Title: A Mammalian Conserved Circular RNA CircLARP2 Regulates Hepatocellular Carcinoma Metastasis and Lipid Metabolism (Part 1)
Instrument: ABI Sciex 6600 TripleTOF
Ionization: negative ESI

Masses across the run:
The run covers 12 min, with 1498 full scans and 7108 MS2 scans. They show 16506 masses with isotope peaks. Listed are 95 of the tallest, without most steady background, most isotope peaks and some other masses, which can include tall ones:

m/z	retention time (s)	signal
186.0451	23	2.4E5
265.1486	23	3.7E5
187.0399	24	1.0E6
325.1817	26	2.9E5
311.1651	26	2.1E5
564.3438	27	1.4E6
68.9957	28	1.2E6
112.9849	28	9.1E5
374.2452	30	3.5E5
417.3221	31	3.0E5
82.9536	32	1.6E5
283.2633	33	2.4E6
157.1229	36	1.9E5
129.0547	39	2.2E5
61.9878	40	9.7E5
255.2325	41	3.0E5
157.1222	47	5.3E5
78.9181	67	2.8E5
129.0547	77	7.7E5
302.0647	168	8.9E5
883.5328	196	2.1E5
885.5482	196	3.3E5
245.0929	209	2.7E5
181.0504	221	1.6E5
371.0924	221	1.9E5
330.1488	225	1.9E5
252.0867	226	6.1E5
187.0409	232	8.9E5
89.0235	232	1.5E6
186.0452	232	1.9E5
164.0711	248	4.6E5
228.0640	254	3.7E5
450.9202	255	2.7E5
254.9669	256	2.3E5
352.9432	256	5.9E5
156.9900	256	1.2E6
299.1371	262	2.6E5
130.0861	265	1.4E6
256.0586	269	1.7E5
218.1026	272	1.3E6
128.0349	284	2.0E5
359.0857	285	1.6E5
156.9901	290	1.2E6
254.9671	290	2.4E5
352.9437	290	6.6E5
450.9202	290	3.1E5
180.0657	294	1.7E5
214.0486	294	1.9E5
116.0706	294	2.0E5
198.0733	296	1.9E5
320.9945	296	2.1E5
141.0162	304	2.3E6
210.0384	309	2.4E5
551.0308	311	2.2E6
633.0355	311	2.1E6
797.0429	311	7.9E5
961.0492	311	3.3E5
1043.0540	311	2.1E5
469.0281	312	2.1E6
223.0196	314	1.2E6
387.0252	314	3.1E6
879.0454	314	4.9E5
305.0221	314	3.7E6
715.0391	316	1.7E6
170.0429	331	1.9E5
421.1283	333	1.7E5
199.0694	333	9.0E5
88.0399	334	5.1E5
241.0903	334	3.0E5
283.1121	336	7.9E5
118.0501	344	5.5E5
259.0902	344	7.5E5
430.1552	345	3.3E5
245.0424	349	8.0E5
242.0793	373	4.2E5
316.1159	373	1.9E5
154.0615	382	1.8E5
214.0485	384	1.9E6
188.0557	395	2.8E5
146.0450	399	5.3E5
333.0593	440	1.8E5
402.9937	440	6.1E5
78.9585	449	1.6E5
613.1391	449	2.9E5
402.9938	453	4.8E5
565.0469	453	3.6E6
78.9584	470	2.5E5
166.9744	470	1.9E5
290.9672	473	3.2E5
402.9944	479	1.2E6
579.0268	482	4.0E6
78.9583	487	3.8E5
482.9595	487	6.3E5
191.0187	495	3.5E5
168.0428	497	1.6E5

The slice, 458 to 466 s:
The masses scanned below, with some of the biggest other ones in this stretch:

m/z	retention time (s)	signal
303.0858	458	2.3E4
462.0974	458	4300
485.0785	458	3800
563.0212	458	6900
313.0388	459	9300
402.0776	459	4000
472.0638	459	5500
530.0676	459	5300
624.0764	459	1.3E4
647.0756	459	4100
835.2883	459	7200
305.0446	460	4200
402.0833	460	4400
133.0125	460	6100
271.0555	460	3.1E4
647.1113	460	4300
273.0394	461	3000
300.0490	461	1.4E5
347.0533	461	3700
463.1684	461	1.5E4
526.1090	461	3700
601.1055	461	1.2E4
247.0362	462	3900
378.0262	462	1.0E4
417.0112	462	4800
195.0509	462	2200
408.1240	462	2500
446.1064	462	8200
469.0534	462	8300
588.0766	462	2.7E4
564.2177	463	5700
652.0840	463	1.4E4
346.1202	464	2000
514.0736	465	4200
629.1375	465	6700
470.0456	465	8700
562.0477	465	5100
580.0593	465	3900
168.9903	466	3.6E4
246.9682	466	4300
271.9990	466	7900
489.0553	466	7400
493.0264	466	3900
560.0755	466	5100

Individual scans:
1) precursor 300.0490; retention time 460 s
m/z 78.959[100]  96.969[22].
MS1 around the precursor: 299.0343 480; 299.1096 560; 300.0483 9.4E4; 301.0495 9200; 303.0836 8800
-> [M-H]- of C8H16NO9P; best candidate, uncertain: N-Acetyl-D-Glucosamine 6-Phosphate, CC(=O)NC1C(O)OC(COP(=O)(O)O)C(O)C1O. (p = 0.61). Class: Organooxygen compounds.
Assigned peaks:
  96.969 H2O4P-
  78.959 O3P-
Structure candidates for C8H16NO9P [M-H]-, most likely first:
  N-Acetyl-D-Glucosamine 6-Phosphate, CC(=O)NC1C(O)OC(COP(=O)(O)O)C(O)C1O, p=0.61
  CC(=O)NC(C=O)C(O)C(O)C(O)COP(=O)(O)O, p=0.07
  not listed, p=0.32

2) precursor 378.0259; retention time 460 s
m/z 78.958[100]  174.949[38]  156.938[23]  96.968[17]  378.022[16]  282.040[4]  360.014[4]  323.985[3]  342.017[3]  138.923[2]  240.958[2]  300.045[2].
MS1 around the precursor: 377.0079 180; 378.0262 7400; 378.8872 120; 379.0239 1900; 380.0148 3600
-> Likely inorganic or metal-containing ion. (p = 0.80)

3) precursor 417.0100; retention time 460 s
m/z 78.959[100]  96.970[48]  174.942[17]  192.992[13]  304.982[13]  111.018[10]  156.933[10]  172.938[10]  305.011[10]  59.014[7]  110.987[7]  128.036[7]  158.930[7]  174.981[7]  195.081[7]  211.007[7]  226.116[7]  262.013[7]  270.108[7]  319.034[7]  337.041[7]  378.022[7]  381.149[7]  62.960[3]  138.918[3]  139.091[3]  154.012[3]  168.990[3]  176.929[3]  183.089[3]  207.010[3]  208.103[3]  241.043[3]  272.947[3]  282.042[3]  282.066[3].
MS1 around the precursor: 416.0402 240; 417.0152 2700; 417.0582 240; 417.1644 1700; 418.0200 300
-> Likely formula C10H16N2O12P2 ([M-H]-, ion C10H15N2O12P2-). This scan alone may not settle the call. (p = 0.88).
Assigned peaks:
  319.034 C10H12N2O8P- (H3PO4 lost)
  305.011 C9H11N2O6P2-
  262.013 C8H9NO7P-
  174.981 C5H4O5P-
  128.036 C5H6NO3-
  110.987 CH4O4P-
  96.970 H2O4P-
  78.959 O3P-
  59.014 C2H3O2-
Structure candidates for C10H16N2O12P2 [M-H]-, most likely first:
  COP(=O)(O)OP(=O)(O)OCC1OC(n2ccc(=O)[nH]c2=O)C(O)C1O, p=0.23
  COP(=O)(O)OC1C(COP(=O)(O)O)OC(n2ccc(=O)[nH]c2=O)C1O, p=0.06
  Cc1cn(C2OC(COP(=O)(O)OP(=O)(O)O)C(O)C2O)c(=O)[nH]c1=O, p=0.04
  CC1(O)C(O)C(COP(=O)(O)OP(=O)(O)O)OC1n1ccc(=O)[nH]c1=O, p=0.04
  O=c1ccn(C2OC(COP(=O)(O)OP(=O)(O)O)C(CO)C2O)c(=O)[nH]1, p=0.04
  not listed, p=0.59

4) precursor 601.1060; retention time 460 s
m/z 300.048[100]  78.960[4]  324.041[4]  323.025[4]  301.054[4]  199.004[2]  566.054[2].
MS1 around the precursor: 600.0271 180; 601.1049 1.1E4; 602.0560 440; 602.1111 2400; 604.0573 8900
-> Elutes with scan 1, and the two masses fit one molecule, C8H16NO9P, as [M-H]- there and [2M-H]- here. That would make the ion C16H31N2O18P2-.
Assigned peaks:
  300.048 C8H15NO9P-
  78.960 O3P-

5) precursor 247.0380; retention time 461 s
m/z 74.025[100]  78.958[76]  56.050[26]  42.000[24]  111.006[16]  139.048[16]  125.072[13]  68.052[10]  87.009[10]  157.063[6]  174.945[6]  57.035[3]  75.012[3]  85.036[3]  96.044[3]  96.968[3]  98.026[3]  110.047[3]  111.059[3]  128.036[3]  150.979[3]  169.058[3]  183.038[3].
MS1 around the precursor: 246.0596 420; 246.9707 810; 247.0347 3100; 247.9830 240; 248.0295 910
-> Likely formula C8H12N2O5S ([M-H]-, ion C8H11N2O5S-). (p = 0.92). Class: Carboxylic acids and derivatives. This scan alone may not settle the call.
Assigned peaks:
  157.063 C6H9N2O3- (C2H2O2S lost)
  125.072 C6H9N2O-
  87.009 C3H3O3-
  74.025 C2H4NO2-
  68.052 C4H6N-
  56.050 C3H6N-
  42.000 CNO-

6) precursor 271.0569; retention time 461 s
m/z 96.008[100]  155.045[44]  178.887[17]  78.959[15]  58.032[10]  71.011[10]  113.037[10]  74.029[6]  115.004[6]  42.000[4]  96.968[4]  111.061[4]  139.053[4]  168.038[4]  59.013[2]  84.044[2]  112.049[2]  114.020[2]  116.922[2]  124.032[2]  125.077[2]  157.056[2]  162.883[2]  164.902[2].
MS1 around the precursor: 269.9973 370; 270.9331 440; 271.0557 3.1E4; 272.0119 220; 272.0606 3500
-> Likely formula C10H12N2O7 ([M-H]-, ion C10H11N2O7-).

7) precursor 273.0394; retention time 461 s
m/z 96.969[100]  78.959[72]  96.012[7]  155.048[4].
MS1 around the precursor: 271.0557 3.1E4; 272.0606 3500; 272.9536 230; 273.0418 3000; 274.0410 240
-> Likely inorganic or metal-containing ion. (p = 0.80)

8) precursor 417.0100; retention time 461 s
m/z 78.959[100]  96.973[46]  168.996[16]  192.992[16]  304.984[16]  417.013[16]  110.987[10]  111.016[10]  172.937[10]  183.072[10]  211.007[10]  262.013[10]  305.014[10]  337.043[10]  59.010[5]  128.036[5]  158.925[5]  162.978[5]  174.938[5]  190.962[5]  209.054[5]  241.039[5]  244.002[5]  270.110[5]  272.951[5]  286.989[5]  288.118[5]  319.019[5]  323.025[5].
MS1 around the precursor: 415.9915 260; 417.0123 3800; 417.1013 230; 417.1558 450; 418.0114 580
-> Likely inorganic or metal-containing ion. (p = 0.80)

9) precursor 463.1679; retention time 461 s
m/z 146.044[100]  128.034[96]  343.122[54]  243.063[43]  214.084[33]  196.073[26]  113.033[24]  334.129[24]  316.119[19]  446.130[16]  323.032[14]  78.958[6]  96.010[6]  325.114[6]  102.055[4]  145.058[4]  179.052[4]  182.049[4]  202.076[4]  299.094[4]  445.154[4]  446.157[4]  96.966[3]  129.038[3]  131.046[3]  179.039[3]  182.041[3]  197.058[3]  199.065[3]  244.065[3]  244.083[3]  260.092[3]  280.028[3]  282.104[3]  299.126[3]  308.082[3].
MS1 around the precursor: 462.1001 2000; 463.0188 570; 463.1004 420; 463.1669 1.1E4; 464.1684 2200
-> Likely formula C17H28N4O11 ([M-H]-, ion C17H27N4O11-). (p = 0.92).
Assigned peaks:
  445.154 C17H25N4O10- (H2O lost)
  343.122 C12H23O11-
  243.063 C9H11N2O6-
  214.084 C8H12N3O4-
  196.073 C8H10N3O3-
  128.034 C5H6NO3-
  102.055 C4H8NO2-
  96.010 C4H2NO2-
Structure candidates for C17H28N4O11 [M-H]-, most likely first:
  CC(=O)NC1C(NC(=O)CC(N)C(=O)NC(CCC(=O)O)C(=O)O)OC(CO)C(O)C1O (in silico), p=0.11
  not listed, p=0.89

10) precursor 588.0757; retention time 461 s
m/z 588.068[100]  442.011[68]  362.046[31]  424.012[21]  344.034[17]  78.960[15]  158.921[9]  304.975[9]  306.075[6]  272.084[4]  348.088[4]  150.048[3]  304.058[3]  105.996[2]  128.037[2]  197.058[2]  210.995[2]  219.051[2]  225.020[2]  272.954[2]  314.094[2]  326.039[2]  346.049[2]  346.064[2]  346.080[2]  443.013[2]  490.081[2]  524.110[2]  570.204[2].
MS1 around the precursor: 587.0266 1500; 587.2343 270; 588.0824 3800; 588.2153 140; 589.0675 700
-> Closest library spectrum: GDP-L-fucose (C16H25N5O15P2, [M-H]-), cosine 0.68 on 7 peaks; too weak to name it. No formula scored well.

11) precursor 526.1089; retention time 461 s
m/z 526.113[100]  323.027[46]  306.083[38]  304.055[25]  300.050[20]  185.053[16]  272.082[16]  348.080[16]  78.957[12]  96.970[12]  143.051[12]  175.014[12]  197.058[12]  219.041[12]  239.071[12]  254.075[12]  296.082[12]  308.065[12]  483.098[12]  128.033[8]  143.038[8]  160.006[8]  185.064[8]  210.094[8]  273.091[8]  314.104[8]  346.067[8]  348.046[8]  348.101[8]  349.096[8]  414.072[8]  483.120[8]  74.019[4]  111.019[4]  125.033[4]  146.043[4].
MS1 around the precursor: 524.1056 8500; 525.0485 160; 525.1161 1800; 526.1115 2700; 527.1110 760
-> Best ion formula, uncertain: C18H21N7O10P-. This ion alone may not settle the call. (p = 0.75).
Assigned peaks:
  526.113 C18H21N7O10P- precursor
  143.051 C10H7O-
  111.019 C4H3N2O2-
  96.970 H2O4P-

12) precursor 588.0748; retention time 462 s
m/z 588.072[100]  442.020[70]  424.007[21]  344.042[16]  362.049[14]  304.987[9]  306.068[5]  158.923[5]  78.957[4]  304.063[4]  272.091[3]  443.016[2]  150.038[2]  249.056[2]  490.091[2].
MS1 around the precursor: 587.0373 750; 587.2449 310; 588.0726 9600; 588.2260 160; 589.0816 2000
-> Ion formula C16H24N5O15P2-; adduct and structure open. (p = 1.00) Class: Purine nucleotides.

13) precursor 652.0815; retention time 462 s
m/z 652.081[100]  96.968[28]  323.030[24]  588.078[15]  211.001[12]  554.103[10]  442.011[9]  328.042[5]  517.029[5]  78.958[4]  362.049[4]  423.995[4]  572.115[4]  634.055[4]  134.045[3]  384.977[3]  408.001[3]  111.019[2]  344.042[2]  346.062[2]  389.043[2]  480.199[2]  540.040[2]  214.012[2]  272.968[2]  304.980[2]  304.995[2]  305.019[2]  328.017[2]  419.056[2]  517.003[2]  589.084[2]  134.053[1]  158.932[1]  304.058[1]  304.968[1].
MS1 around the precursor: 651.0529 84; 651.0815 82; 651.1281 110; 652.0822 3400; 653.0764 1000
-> Best ion formula, uncertain: C19H24N7O15P2-. (p = 0.83).
Assigned peaks:
  652.081 C19H24N7O15P2- precursor
  572.115 C19H23N7O12P- (HPO3 lost)
  554.103 C19H21N7O11P- (H3PO4 lost)
  134.045 C4H8NO4-
  111.019 C4H3N2O2-
  78.958 O3P-

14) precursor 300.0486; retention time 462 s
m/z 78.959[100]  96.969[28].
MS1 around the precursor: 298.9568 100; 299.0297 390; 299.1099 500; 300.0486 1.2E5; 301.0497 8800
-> [M-H]- of C8H16NO9P; best candidate, uncertain: N-Acetyl-D-Glucosamine 6-Phosphate, CC(=O)NC1C(O)OC(COP(=O)(O)O)C(O)C1O. (p = 0.61). Class: Organooxygen compounds.
Assigned peaks:
  96.969 H2O4P-
  78.959 O3P-
Structure candidates for C8H16NO9P [M-H]-, most likely first:
  N-Acetyl-D-Glucosamine 6-Phosphate, CC(=O)NC1C(O)OC(COP(=O)(O)O)C(O)C1O, p=0.61
  CC(=O)NC(C=O)C(O)C(O)C(O)COP(=O)(O)O, p=0.07
  not listed, p=0.32

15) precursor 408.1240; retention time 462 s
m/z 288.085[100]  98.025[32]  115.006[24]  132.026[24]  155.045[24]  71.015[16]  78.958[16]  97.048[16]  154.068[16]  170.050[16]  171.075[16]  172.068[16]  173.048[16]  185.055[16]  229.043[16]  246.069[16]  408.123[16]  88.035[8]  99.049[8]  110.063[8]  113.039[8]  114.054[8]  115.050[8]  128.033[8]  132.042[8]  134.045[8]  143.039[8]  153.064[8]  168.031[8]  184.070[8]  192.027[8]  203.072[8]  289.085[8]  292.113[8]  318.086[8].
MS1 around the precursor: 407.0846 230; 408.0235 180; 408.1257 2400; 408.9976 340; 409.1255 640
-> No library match. No formula scored well. Neutral losses: C6H10O5 to 246.069. Small ions: 98.025 C4H4NO2-, 71.015 C3H3O2-.

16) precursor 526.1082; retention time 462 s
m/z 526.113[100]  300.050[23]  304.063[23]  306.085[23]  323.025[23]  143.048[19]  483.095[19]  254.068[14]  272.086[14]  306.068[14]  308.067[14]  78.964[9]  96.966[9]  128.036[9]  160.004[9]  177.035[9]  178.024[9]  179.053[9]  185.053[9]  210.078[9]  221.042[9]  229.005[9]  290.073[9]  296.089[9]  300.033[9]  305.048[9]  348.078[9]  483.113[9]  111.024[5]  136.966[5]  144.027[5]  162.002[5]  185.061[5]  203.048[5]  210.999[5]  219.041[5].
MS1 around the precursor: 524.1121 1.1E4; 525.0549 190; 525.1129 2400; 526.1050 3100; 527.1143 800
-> Best ion formula, uncertain: C18H21N7O10P-. This ion alone may not settle the call. (p = 0.79).
Assigned peaks:
  526.113 C18H21N7O10P- precursor
  143.048 C3H12O4P-
  128.036 C5H6NO3-

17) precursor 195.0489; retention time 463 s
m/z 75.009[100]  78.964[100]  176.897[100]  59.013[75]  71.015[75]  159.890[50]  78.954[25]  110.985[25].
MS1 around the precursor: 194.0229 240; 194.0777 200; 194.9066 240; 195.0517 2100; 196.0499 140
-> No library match. No formula scored well. Small ions: 71.015 C3H3O2-, 59.013 C2H3O2-.

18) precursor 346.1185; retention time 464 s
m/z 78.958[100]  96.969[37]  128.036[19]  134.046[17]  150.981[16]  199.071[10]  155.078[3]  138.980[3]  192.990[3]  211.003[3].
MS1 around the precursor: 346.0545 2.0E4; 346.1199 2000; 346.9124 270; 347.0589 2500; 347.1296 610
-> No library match. Candidate ion formulas, none certain: C11H26NO7P2- 0.44. The spectrum may be mixed.

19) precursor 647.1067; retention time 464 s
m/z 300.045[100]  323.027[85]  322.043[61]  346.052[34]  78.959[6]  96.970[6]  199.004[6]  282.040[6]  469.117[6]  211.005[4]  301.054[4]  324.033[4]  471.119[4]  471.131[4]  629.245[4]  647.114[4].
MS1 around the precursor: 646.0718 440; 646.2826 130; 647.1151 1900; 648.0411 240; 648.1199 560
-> Best ion formula, uncertain: C17H33N2O20P2-. This ion alone may not settle the call. (p = 0.62).
Assigned peaks:
  647.114 C17H33N2O20P2- precursor
  96.970 H2O4P-
  78.959 O3P-

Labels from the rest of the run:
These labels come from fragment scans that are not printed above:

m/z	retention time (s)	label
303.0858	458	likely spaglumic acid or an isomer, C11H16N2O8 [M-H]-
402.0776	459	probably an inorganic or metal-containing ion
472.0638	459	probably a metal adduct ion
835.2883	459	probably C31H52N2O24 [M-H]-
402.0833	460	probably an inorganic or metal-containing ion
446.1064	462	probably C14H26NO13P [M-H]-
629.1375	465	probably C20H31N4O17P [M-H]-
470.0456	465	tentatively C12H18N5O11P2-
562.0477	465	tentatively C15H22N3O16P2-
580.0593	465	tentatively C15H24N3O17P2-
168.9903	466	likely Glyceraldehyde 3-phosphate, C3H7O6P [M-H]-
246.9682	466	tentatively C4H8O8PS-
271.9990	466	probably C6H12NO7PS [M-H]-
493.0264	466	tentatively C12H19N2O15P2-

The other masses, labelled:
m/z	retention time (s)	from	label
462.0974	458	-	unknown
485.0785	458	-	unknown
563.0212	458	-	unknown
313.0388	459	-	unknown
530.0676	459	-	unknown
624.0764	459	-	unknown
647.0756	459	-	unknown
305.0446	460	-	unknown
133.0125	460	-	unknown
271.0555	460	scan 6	probably C10H12N2O7 [M-H]-
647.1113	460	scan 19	tentatively C17H33N2O20P2-
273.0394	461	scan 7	probably an inorganic or metal-containing ion
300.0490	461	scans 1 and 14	tentatively N-Acetyl-D-Glucosamine 6-Phosphate, C8H16NO9P [M-H]-
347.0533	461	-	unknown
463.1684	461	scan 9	probably C17H28N4O11 [M-H]-
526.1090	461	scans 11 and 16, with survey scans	probably an isotope peak of 524.1107, and not the ion that its scan alone suggests
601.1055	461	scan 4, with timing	probably [2M-H]- of the molecule that gives 300.0490 (tentatively N-Acetyl-D-Glucosamine 6-Phosphate)
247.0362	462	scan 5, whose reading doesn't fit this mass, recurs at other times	unknown (perhaps background, or a peak's tail)
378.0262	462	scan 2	probably an inorganic or metal-containing ion
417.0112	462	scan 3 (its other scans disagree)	probably C10H16N2O12P2 [M-H]-
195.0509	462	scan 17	unknown
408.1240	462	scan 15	unknown
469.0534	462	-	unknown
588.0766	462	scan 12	C16H24N5O15P2-
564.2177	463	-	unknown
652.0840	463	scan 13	tentatively C19H24N7O15P2-
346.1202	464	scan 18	unknown
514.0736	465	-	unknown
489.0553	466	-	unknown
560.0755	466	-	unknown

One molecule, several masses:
- At 461 s, 2 masses probably come from one molecule, tentatively N-Acetyl-D-Glucosamine 6-Phosphate (C8H16NO9P): 300.0490 [M-H]- and 601.1055 [2M-H]-.